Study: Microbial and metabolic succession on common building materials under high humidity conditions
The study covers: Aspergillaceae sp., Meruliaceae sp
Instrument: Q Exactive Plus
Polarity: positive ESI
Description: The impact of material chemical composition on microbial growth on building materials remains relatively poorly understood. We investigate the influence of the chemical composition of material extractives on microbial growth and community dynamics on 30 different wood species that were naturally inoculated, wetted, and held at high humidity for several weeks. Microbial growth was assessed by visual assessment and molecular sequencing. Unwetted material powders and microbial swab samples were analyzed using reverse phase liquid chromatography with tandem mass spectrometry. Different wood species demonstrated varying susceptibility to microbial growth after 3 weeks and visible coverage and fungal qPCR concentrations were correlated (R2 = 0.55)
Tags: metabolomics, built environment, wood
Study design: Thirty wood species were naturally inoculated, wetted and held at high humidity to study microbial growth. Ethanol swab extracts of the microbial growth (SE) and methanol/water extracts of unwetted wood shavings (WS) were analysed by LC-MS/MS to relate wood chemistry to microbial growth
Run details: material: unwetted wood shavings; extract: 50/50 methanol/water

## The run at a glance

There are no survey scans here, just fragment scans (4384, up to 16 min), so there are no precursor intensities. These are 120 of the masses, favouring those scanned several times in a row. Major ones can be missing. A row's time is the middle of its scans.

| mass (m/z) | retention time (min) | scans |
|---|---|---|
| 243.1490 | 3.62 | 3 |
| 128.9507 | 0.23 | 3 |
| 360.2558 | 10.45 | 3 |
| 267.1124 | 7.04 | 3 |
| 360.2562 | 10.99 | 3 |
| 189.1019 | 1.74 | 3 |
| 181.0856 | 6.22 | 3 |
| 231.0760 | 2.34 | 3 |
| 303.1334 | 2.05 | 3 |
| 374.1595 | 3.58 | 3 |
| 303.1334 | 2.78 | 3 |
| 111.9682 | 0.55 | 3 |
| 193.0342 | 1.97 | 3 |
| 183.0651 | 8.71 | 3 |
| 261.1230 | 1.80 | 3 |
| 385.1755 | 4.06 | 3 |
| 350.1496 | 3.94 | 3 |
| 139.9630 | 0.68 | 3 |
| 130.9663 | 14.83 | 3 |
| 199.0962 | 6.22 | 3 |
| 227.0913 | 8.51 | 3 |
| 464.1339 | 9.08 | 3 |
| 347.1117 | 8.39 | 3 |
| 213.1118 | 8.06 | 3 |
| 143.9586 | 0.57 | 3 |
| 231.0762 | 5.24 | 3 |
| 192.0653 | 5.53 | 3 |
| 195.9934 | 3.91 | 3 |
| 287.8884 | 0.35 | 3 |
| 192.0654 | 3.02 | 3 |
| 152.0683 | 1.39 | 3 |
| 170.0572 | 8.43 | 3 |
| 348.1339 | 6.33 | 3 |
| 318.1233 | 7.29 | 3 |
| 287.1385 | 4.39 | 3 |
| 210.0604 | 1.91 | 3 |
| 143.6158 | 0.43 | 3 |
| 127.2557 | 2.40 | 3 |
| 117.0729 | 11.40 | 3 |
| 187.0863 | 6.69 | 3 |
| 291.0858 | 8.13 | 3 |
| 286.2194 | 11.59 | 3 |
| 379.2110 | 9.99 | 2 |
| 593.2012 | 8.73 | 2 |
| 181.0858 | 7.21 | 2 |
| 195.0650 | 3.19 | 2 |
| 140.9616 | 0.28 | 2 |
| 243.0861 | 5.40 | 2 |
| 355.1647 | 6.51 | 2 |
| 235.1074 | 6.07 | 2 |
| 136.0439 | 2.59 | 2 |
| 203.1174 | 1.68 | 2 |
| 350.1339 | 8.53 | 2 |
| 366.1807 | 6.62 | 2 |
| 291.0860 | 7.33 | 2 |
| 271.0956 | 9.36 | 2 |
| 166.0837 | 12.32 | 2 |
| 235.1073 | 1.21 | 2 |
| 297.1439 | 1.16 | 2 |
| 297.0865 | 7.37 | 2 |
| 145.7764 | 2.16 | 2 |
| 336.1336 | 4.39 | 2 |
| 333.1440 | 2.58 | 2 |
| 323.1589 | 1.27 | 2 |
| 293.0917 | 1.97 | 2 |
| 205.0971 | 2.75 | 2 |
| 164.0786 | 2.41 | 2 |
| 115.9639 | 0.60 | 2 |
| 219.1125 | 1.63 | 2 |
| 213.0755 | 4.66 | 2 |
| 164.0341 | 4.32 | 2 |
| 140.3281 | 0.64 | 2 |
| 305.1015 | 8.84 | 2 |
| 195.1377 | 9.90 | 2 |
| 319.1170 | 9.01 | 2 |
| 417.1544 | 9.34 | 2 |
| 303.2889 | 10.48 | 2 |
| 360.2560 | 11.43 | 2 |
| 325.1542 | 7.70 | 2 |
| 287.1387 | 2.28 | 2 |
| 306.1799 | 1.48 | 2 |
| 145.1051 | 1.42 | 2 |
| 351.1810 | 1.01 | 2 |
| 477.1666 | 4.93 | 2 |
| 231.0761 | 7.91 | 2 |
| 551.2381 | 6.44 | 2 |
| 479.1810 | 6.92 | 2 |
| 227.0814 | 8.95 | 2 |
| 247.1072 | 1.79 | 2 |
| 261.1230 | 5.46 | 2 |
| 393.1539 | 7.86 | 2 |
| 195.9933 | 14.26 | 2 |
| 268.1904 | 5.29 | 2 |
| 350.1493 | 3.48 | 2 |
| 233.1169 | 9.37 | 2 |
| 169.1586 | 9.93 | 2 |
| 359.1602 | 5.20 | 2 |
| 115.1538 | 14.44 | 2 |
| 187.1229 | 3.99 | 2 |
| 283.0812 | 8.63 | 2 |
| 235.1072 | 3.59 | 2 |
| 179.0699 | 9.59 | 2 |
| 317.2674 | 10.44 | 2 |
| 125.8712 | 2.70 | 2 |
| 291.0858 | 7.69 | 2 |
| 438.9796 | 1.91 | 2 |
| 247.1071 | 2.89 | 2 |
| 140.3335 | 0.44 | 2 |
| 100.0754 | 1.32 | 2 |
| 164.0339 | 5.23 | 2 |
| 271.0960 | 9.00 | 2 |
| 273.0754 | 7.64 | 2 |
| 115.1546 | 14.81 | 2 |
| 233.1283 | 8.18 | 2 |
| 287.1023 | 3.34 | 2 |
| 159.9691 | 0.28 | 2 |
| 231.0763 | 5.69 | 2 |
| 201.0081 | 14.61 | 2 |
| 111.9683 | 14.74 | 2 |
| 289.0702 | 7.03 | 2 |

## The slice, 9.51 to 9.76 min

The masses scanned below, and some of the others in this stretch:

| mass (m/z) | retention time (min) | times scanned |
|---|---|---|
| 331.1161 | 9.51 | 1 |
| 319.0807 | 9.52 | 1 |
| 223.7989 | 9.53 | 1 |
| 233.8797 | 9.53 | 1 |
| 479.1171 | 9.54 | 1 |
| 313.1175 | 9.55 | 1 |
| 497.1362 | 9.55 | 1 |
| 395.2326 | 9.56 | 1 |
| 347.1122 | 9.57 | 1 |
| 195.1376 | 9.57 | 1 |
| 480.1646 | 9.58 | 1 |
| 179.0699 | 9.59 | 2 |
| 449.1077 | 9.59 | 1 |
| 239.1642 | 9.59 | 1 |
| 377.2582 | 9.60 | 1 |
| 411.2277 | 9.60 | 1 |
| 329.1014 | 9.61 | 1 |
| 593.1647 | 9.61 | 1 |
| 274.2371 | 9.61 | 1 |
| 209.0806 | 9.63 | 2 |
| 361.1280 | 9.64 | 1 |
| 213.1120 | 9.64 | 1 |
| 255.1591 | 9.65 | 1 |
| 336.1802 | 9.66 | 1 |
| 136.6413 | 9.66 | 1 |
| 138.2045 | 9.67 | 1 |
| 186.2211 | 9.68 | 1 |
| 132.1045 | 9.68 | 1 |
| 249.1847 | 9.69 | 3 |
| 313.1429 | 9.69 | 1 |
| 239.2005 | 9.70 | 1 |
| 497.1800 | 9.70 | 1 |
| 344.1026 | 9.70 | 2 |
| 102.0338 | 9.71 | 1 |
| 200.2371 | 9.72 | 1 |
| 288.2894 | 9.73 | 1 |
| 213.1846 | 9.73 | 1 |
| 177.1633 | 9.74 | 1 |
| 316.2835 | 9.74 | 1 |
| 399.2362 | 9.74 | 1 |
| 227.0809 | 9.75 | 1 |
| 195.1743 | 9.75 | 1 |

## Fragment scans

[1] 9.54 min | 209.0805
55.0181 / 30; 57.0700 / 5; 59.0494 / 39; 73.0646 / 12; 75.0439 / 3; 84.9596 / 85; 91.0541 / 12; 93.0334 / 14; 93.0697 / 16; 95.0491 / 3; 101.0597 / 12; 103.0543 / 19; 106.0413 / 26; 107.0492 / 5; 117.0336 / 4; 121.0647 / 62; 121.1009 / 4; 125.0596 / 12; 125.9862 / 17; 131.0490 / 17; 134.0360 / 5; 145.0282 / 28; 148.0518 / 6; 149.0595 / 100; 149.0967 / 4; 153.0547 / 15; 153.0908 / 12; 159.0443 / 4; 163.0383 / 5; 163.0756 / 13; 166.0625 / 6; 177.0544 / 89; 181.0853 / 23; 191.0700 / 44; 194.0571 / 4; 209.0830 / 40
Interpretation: The ion is C11H13O4+. (p = 1.00).
Candidates for C11H12O4 [M+H]+, with the chance of each: Sinapaldehyde, COc1cc(C=CC=O)cc(OC)c1O, p=19% | Methyl ferulate, COC(=O)C=Cc1ccc(O)c(OC)c1, p=6% | other, p=75%
Peak formulas, by exact mass: 191.0700 C11H11O3+ (H2O lost) | 181.0853 C10H13O3+ (CO lost) | 177.0544 C10H9O3+ (CH4O lost) | 163.0756 C10H11O2+ (CH2O2 lost) | 163.0383 C9H7O3+ (C2H6O lost) | 153.0908 C9H13O2+ (C2O2 lost) | 153.0547 C8H9O3+ (C3H4O lost) | 149.0595 C9H9O2+ (C2H4O2 lost) | 145.0282 C9H5O2+ | 131.0490 C9H7O+ (C2H6O3 lost) | 125.0596 C7H9O2+ (C4H4O2 lost) | 121.0647 C8H9O+ (C3H4O3 lost) | 107.0492 C7H7O+ (C4H6O3 lost) | 106.0413 C7H6O+• | 103.0543 C8H7+ (C3H6O4 lost) | 101.0597 C5H9O2+ (C6H4O2 lost) | 93.0697 C7H9+ (C4H4O4 lost) | 93.0334 C6H5O+ (C5H8O3 lost) | 91.0541 C7H7+ (C4H6O4 lost) | 73.0646 C4H9O+ (C7H4O3 lost) | 59.0494 C3H7O+ (C8H6O3 lost) | 57.0700 C4H9+ (C7H4O4 lost) | 55.0181 C3H3O+ (C8H10O3 lost)

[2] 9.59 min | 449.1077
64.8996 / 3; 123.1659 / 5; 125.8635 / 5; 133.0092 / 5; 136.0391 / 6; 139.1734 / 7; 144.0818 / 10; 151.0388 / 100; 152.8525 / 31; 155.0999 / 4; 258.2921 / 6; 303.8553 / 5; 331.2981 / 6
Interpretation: Best ion formula, uncertain: C21H21O11+. (p = 0.72).
Peak formulas, by exact mass: 151.0388 C8H7O3+

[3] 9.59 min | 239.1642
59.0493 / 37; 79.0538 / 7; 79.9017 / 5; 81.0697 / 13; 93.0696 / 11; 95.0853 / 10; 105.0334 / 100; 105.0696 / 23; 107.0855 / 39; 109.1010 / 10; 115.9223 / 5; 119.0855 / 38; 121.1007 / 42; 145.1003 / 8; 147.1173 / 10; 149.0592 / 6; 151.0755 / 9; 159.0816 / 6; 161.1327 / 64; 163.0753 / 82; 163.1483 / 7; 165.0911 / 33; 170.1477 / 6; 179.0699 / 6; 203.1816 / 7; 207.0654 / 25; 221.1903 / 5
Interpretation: Best ion formula, uncertain: C14H23O3+. (p = 0.89).
Candidates for C14H22O3 [M+H]+, with the chance of each: CC(=O)OCC12CC=C(C)C(C(C)OC1)C2C, p=18% | COC(=O)C1CCC2(C)CCC(=O)C(C)C2C1, p=6% | other, p=76%
Peak formulas, by exact mass: 165.0911 C10H13O2+ (C4H10O lost) | 163.1483 C12H19+ (C2H4O3 lost) | 161.1327 C12H17+ (C2H6O3 lost) | 151.0755 C9H11O2+ (C5H12O lost) | 147.1173 C11H15+ (C3H8O3 lost) | 145.1003 C11H13+ | 121.1007 C9H13+ (C5H10O3 lost) | 119.0855 C9H11+ (C5H12O3 lost) | 109.1010 C8H13+ (C6H10O3 lost) | 107.0855 C8H11+ (C6H12O3 lost) | 105.0696 C8H9+ (C6H14O3 lost) | 105.0334 C7H5O+ | 95.0853 C7H11+ (C7H12O3 lost) | 93.0696 C7H9+ (C7H14O3 lost) | 81.0697 C6H9+ (C8H14O3 lost) | 79.0538 C6H7+ (C8H16O3 lost) | 59.0493 C3H7O+ (C11H16O2 lost)

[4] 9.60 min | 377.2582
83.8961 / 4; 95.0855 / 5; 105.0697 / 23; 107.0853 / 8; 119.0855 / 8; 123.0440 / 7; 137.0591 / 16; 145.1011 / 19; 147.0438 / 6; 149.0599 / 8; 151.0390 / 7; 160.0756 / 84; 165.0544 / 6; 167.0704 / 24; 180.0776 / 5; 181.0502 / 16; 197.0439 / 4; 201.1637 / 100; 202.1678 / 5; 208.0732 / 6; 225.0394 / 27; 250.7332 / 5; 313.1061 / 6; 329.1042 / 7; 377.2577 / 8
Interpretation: Best ion formula, uncertain: C25H33N2O+. (p = 0.70).
Peak formulas, by exact mass: 377.2577 C25H33N2O+ precursor | 201.1637 C15H21+ (C10H12N2O lost) | 160.0756 C10H10NO+ | 145.1011 C11H13+ | 119.0855 C9H11+ | 107.0853 C8H11+ | 105.0697 C8H9+ | 95.0855 C7H11+

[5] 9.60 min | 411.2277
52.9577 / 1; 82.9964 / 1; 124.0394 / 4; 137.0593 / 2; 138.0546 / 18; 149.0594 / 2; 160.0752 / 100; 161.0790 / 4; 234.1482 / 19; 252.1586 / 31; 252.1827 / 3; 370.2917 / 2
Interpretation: Candidate ion formulas, none certain: C24H31N2O4+, score 0.88. The first would be C24H30N2O4 as [M+H]+. Under C24H31N2O4+: peaks explained: 252.1586 C14H22NO3+, 234.1482 C14H20NO2+, 160.0752 C10H10NO+, 138.0546 C7H8NO2+. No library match.

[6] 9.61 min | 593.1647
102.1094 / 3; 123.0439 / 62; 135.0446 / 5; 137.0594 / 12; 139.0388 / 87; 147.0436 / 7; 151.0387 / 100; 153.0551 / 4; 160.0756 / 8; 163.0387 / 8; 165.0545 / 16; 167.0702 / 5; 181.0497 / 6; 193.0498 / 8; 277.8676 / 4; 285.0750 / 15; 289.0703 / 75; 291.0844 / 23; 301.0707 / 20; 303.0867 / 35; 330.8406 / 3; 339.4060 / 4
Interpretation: Likely formula C31H28O12 ([M+H]+, ion C31H29O12+). (p = 0.99). Class: Flavonoids.
Candidates for C31H28O12 [M+H]+, with the chance of each: 8,8'-Methylenebiscatechin, Oc1ccc(C2Oc3c(Cc4c(O)cc(O)c5c4OC(c4ccc(O)c(O)c4)C(O)C5)c(O)cc(O)c3CC2O)cc1O, p=10% | Oc1ccc(C2Oc3cc(O)c(Cc4c(O)cc(O)c5c4OC(c4ccc(O)c(O)c4)C(O)C5)c(O)c3CC2O)cc1O, p=9% | Oc1ccc(C2Oc3cc(O)c(Cc4c(O)cc5c(c4O)CC(O)C(c4ccc(O)c(O)c4)O5)c(O)c3CC2O)cc1O, p=8% | other, p=73%
Peak formulas, by exact mass: 303.0867 C16H15O6+ | 301.0707 C16H13O6+ | 291.0844 C15H15O6+ | 289.0703 C15H13O6+ | 285.0750 C16H13O5+ | 193.0498 C10H9O4+ | 181.0497 C9H9O4+ | 167.0702 C9H11O3+ | 165.0545 C9H9O3+ | 163.0387 C9H7O3+ | 153.0551 C8H9O3+ | 151.0387 C8H7O3+ | 147.0436 C9H7O2+ | 139.0388 C7H7O3+ | 137.0594 C8H9O2+ | 135.0446 C8H7O2+ | 123.0439 C7H7O2+

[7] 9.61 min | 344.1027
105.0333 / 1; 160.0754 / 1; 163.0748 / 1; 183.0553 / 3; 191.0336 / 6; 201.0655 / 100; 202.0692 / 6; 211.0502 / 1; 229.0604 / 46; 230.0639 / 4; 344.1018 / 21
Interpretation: Candidate ion formulas, none certain: C15H17F3N3OS+, score 0.63. The first would be C15H16F3N3OS as [M+H]+. Under C15H17F3N3OS+: peaks explained: 201.0655 C6H12F3N2S+, 191.0336 C8H9F2OS+. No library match.

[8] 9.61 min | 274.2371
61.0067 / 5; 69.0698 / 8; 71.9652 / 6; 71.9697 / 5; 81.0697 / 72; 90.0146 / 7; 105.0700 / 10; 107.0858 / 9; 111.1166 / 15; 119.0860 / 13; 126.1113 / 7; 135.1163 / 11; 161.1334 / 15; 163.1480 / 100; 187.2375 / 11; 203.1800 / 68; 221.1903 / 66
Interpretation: The ion is C15H32NO3+. (p = 1.00).
Peak formulas, by exact mass: 221.1903 C15H25O+ (2 H2O + NH3 lost) | 203.1800 C15H23+ | 163.1480 C12H19+ | 135.1163 C10H15+ | 119.0860 C9H11+ | 111.1166 C8H15+ (C7H17NO3 lost) | 107.0858 C8H11+ | 105.0700 C8H9+ | 81.0697 C6H9+ | 69.0698 C5H9+

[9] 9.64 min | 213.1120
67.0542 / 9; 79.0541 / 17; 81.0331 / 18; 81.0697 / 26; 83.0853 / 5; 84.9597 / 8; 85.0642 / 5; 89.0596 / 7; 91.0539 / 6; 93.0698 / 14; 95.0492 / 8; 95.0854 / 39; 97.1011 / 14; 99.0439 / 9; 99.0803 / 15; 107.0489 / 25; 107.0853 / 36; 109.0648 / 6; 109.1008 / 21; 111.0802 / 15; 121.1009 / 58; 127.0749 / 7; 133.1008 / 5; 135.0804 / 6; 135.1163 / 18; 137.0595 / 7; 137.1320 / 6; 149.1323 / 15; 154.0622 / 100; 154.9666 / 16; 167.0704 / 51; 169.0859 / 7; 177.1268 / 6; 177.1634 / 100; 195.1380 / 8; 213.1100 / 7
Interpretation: Likely formula C11H16O4 ([M+H]+, ion C11H17O4+). (p = 0.97).
Peak formulas, by exact mass: 213.1100 C11H17O4+ precursor | 169.0859 C9H13O3+ (C2H4O lost) | 167.0704 C9H11O3+ (C2H6O lost) | 154.0622 C8H10O3+• | 137.0595 C8H9O2+ (C3H8O2 lost) | 135.1163 C10H15+ (CH2O4 lost) | 135.0804 C9H11O+ (C2H6O3 lost) | 133.1008 C10H13+ (CH4O4 lost) | 127.0749 C7H11O2+ (C4H6O2 lost) | 121.1009 C9H13+ (C2H4O4 lost) | 111.0802 C7H11O+ (C4H6O3 lost) | 109.1008 C8H13+ (C3H4O4 lost) | 109.0648 C7H9O+ (C4H8O3 lost) | 107.0853 C8H11+ (C3H6O4 lost) | 107.0489 C7H7O+ (C4H10O3 lost) | 99.0803 C6H11O+ (C5H6O3 lost) | 99.0439 C5H7O2+ (C6H10O2 lost) | 97.1011 C7H13+ (C4H4O4 lost) | 95.0854 C7H11+ (C4H6O4 lost) | 95.0492 C6H7O+ (C5H10O3 lost) | 93.0698 C7H9+ (C4H8O4 lost) | 91.0539 C7H7+ (C4H10O4 lost) | 89.0596 C4H9O2+ (C7H8O2 lost) | 85.0642 C5H9O+ (C6H8O3 lost) | 83.0853 C6H11+ (C5H6O4 lost) | 81.0697 C6H9+ (C5H8O4 lost) | 81.0331 C5H5O+ (C6H12O3 lost) | 79.0541 C6H7+ (C5H10O4 lost) | 67.0542 C5H7+ (C6H10O4 lost)

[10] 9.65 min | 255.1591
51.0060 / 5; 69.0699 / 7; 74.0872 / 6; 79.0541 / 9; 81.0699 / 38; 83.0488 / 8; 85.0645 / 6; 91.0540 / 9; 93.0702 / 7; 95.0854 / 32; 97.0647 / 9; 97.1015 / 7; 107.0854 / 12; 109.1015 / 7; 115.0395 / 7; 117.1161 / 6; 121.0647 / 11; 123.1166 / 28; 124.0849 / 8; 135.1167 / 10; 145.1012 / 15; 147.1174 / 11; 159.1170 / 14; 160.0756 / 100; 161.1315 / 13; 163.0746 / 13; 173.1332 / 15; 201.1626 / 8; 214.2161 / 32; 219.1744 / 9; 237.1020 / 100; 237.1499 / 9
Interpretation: Best ion formula, uncertain: C14H23O4+.

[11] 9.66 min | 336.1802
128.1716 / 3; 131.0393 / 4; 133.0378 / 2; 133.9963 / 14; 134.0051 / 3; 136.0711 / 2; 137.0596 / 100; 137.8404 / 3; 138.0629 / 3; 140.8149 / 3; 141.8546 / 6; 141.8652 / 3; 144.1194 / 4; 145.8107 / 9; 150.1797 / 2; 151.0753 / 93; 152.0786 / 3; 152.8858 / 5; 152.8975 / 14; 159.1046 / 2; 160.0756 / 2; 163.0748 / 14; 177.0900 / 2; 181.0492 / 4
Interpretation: The ion is C18H26NO5+. (p = 0.95).
Peak formulas, by exact mass: 181.0492 C9H9O4+ (C9H17NO lost) | 163.0748 C10H11O2+ (C8H15NO3 lost) | 151.0753 C9H11O2+ (C9H15NO3 lost) | 137.0596 C8H9O2+ (C10H17NO3 lost)

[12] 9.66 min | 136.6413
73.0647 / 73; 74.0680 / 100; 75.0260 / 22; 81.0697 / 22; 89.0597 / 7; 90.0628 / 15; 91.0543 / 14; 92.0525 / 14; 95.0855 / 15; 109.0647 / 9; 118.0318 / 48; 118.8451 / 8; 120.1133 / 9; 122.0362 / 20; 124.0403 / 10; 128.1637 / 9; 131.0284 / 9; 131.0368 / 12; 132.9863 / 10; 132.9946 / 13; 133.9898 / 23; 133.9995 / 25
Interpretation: Formula: undetermined. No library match.

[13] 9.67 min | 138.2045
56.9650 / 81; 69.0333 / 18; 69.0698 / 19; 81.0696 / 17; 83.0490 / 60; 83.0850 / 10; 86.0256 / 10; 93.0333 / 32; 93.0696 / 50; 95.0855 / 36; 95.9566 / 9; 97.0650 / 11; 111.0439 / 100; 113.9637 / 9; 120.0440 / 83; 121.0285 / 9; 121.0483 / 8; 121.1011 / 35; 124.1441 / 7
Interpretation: Formula: undetermined. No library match.

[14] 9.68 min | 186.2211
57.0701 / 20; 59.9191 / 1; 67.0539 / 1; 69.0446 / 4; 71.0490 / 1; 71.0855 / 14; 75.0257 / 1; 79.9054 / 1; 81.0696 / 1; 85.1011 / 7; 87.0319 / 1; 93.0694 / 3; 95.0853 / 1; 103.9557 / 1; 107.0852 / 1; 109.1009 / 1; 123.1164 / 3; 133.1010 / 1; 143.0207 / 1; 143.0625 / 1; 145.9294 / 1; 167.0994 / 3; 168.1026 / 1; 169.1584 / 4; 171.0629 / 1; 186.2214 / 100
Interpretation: The ion is C12H28N+. (p = 1.00).
Peak formulas, by exact mass: 186.2214 C12H28N+ precursor | 85.1011 C6H13+ (C6H15N lost) | 71.0855 C5H11+ (C7H17N lost) | 57.0701 C4H9+ (C8H19N lost)

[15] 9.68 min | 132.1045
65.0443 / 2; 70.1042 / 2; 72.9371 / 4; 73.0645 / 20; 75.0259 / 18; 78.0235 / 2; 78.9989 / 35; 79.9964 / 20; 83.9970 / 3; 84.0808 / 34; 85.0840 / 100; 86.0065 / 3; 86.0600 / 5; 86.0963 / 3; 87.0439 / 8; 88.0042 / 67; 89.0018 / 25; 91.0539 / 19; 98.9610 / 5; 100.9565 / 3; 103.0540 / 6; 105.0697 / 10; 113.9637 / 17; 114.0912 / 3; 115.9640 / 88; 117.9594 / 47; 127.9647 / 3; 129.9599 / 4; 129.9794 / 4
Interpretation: Formula: undetermined. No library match.

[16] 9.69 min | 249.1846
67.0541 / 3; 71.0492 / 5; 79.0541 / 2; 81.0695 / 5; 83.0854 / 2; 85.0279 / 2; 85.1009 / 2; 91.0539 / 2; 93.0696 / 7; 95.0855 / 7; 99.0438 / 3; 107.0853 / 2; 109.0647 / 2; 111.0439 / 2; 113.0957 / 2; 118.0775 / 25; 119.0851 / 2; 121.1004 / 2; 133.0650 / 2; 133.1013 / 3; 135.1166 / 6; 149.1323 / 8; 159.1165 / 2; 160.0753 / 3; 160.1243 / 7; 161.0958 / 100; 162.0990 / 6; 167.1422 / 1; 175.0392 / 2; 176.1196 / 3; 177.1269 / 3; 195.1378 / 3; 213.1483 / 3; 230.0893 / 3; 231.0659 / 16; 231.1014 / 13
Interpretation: The ion is C16H25O2+. May be an in-source fragment. (p = 0.97).
Peak formulas, by exact mass: 161.0958 C11H13O+ (C5H12O lost) | 149.1323 C11H17+ (C5H8O2 lost) | 135.1166 C10H15+ (C6H10O2 lost) | 118.0775 C9H10+• | 95.0855 C7H11+ (C9H14O2 lost) | 93.0696 C7H9+ (C9H16O2 lost) | 81.0695 C6H9+ (C10H16O2 lost) | 71.0492 C4H7O+ (C12H18O lost)

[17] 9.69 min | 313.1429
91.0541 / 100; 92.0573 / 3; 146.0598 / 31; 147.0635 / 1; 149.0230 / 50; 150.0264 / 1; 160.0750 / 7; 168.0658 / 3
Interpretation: Benzyl butyl phthalate, CCCCOC(=O)c1ccccc1C(=O)OCc1ccccc1 or a close isomer (C19H20O4, [M+H]+). (p = 0.95). Class: Benzene and substituted derivatives.
Candidates for C19H20O4 [M+H]+, with the chance of each: Benzyl butyl phthalate, CCCCOC(=O)c1ccccc1C(=O)OCc1ccccc1, p=47% | other, p=53%
Peak formulas, by exact mass: 149.0230 C8H5O3+ (C11H16O lost) | 91.0541 C7H7+

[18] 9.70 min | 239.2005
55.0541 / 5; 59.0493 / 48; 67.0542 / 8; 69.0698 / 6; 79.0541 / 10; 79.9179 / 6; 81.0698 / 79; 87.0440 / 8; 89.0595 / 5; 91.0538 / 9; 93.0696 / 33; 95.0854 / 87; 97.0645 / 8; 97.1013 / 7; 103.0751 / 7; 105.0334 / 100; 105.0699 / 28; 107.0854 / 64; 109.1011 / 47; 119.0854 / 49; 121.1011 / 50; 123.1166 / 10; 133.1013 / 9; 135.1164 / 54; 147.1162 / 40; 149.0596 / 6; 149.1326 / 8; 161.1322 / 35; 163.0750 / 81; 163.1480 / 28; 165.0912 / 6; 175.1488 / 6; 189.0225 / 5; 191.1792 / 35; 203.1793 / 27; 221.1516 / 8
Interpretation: Likely formula C15H26O2 ([M+H]+, ion C15H27O2+). (p = 0.95).
Peak formulas, by exact mass: 203.1793 C15H23+ (2 H2O lost) | 191.1792 C14H23+ (CH4O2 lost) | 175.1488 C13H19+ | 163.1480 C12H19+ (C3H8O2 lost) | 161.1322 C12H17+ | 149.1326 C11H17+ (C4H10O2 lost) | 135.1164 C10H15+ (C5H12O2 lost) | 123.1166 C9H15+ (C6H12O2 lost) | 121.1011 C9H13+ (C6H14O2 lost) | 119.0854 C9H11+ | 109.1011 C8H13+ (C7H14O2 lost) | 107.0854 C8H11+ (C7H16O2 lost) | 105.0699 C8H9+ | 103.0751 C5H11O2+ (C10H16 lost) | 97.1013 C7H13+ (C8H14O2 lost) | 97.0645 C6H9O+ (C9H18O lost) | 95.0854 C7H11+ (C8H16O2 lost) | 93.0696 C7H9+ (C8H18O2 lost) | 91.0538 C7H7+ | 87.0440 C4H7O2+ (C11H20 lost) | 81.0698 C6H9+ (C9H18O2 lost) | 79.0541 C6H7+ (C9H20O2 lost) | 69.0698 C5H9+ (C10H18O2 lost) | 67.0542 C5H7+ (C10H20O2 lost) | 59.0493 C3H7O+ (C12H20O lost) | 55.0541 C4H7+ (C11H20O2 lost)

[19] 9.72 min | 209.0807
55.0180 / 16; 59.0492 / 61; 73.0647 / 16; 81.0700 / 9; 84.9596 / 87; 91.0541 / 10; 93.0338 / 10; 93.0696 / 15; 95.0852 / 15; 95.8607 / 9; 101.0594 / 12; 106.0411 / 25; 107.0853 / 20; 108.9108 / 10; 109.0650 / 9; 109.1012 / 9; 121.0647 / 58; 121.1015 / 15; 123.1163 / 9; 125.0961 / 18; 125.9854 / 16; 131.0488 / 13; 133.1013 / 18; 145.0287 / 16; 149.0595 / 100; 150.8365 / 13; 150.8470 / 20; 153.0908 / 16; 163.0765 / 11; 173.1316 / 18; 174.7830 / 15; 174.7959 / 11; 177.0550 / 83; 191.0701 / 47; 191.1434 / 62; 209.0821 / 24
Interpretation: The ion is C11H13O4+. (p = 1.00).
Candidates for C11H12O4 [M+H]+, with the chance of each: Sinapaldehyde, COc1cc(C=CC=O)cc(OC)c1O, p=19% | Methyl ferulate, COC(=O)C=Cc1ccc(O)c(OC)c1, p=6% | other, p=75%
Peak formulas, by exact mass: 209.0821 C11H13O4+ precursor | 191.0701 C11H11O3+ (H2O lost) | 177.0550 C10H9O3+ (CH4O lost) | 153.0908 C9H13O2+ (C2O2 lost) | 149.0595 C9H9O2+ (C2H4O2 lost) | 145.0287 C9H5O2+ | 131.0488 C9H7O+ (C2H6O3 lost) | 125.0961 C8H13O+ (C3O3 lost) | 121.1015 C9H13+ (C2O4 lost) | 121.0647 C8H9O+ (C3H4O3 lost) | 109.1012 C8H13+ (C3O4 lost) | 109.0650 C7H9O+ (C4H4O3 lost) | 107.0853 C8H11+ (C3H2O4 lost) | 106.0411 C7H6O+• | 101.0594 C5H9O2+ (C6H4O2 lost) | 95.0852 C7H11+ (C4H2O4 lost) | 93.0696 C7H9+ (C4H4O4 lost) | 93.0338 C6H5O+ (C5H8O3 lost) | 91.0541 C7H7+ (C4H6O4 lost) | 81.0700 C6H9+ (C5H4O4 lost) | 73.0647 C4H9O+ (C7H4O3 lost) | 59.0492 C3H7O+ (C8H6O3 lost) | 55.0180 C3H3O+ (C8H10O3 lost)

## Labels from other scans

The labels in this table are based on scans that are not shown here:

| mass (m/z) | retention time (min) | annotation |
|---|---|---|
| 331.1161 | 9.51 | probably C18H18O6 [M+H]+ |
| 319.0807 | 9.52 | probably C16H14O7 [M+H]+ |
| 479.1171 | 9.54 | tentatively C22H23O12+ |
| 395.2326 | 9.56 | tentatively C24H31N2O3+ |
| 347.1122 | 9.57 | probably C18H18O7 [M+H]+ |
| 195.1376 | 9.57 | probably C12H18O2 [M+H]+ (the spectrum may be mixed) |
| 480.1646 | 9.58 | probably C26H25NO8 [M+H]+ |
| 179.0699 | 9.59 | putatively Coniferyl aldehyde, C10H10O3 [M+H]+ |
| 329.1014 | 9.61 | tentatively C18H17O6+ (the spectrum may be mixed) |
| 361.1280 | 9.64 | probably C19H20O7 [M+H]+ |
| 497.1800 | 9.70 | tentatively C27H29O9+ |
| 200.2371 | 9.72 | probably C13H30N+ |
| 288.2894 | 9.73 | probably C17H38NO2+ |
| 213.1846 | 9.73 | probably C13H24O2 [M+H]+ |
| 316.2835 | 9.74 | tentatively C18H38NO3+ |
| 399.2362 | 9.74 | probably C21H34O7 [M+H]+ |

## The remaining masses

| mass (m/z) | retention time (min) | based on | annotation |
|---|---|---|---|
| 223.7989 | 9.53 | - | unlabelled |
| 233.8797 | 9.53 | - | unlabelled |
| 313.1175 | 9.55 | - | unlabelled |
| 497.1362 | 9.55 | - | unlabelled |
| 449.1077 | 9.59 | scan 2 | tentatively C21H21O11+ |
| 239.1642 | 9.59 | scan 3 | tentatively C14H23O3+ |
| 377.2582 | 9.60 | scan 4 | tentatively C25H33N2O+ |
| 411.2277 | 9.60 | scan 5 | unlabelled |
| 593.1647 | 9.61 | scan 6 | probably C31H28O12 [M+H]+ |
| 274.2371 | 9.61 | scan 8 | C15H32NO3+ |
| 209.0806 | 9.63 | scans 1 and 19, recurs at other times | C11H13O4+ (perhaps background, or a peak's tail) |
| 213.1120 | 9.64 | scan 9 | probably C11H16O4 [M+H]+ |
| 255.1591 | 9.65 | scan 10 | tentatively C14H23O4+ |
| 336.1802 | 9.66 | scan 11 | C18H26NO5+ |
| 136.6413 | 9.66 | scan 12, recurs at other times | unlabelled (perhaps background, or a peak's tail) |
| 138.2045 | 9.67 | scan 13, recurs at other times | unlabelled (perhaps background, or a peak's tail) |
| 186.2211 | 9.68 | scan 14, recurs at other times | C12H28N+ (perhaps background, or a peak's tail) |
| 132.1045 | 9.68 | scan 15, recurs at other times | unlabelled (perhaps background, or a peak's tail) |
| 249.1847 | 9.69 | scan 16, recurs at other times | C16H25O2+ (perhaps background, or a peak's tail) |
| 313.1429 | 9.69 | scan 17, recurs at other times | Benzyl butyl phthalate or an isomer, C19H20O4 [M+H]+, usually a lab contaminant (perhaps background, or a peak's tail) |
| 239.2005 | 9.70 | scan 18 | probably C15H26O2 [M+H]+ |
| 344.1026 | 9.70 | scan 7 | unlabelled |
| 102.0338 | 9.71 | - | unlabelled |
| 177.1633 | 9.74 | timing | probably [M+H-2H2O]+ of the molecule that gives 213.1846 (C13H24O2) |
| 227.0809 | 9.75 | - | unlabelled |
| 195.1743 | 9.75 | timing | probably [M+H-H2O]+ of the molecule that gives 213.1846 (C13H24O2) |

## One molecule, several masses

- At 9.73 min, 3 masses probably come from one molecule, C13H24O2: 213.1846 [M+H]+, 195.1743 [M+H-H2O]+ and 177.1633 [M+H-2H2O]+.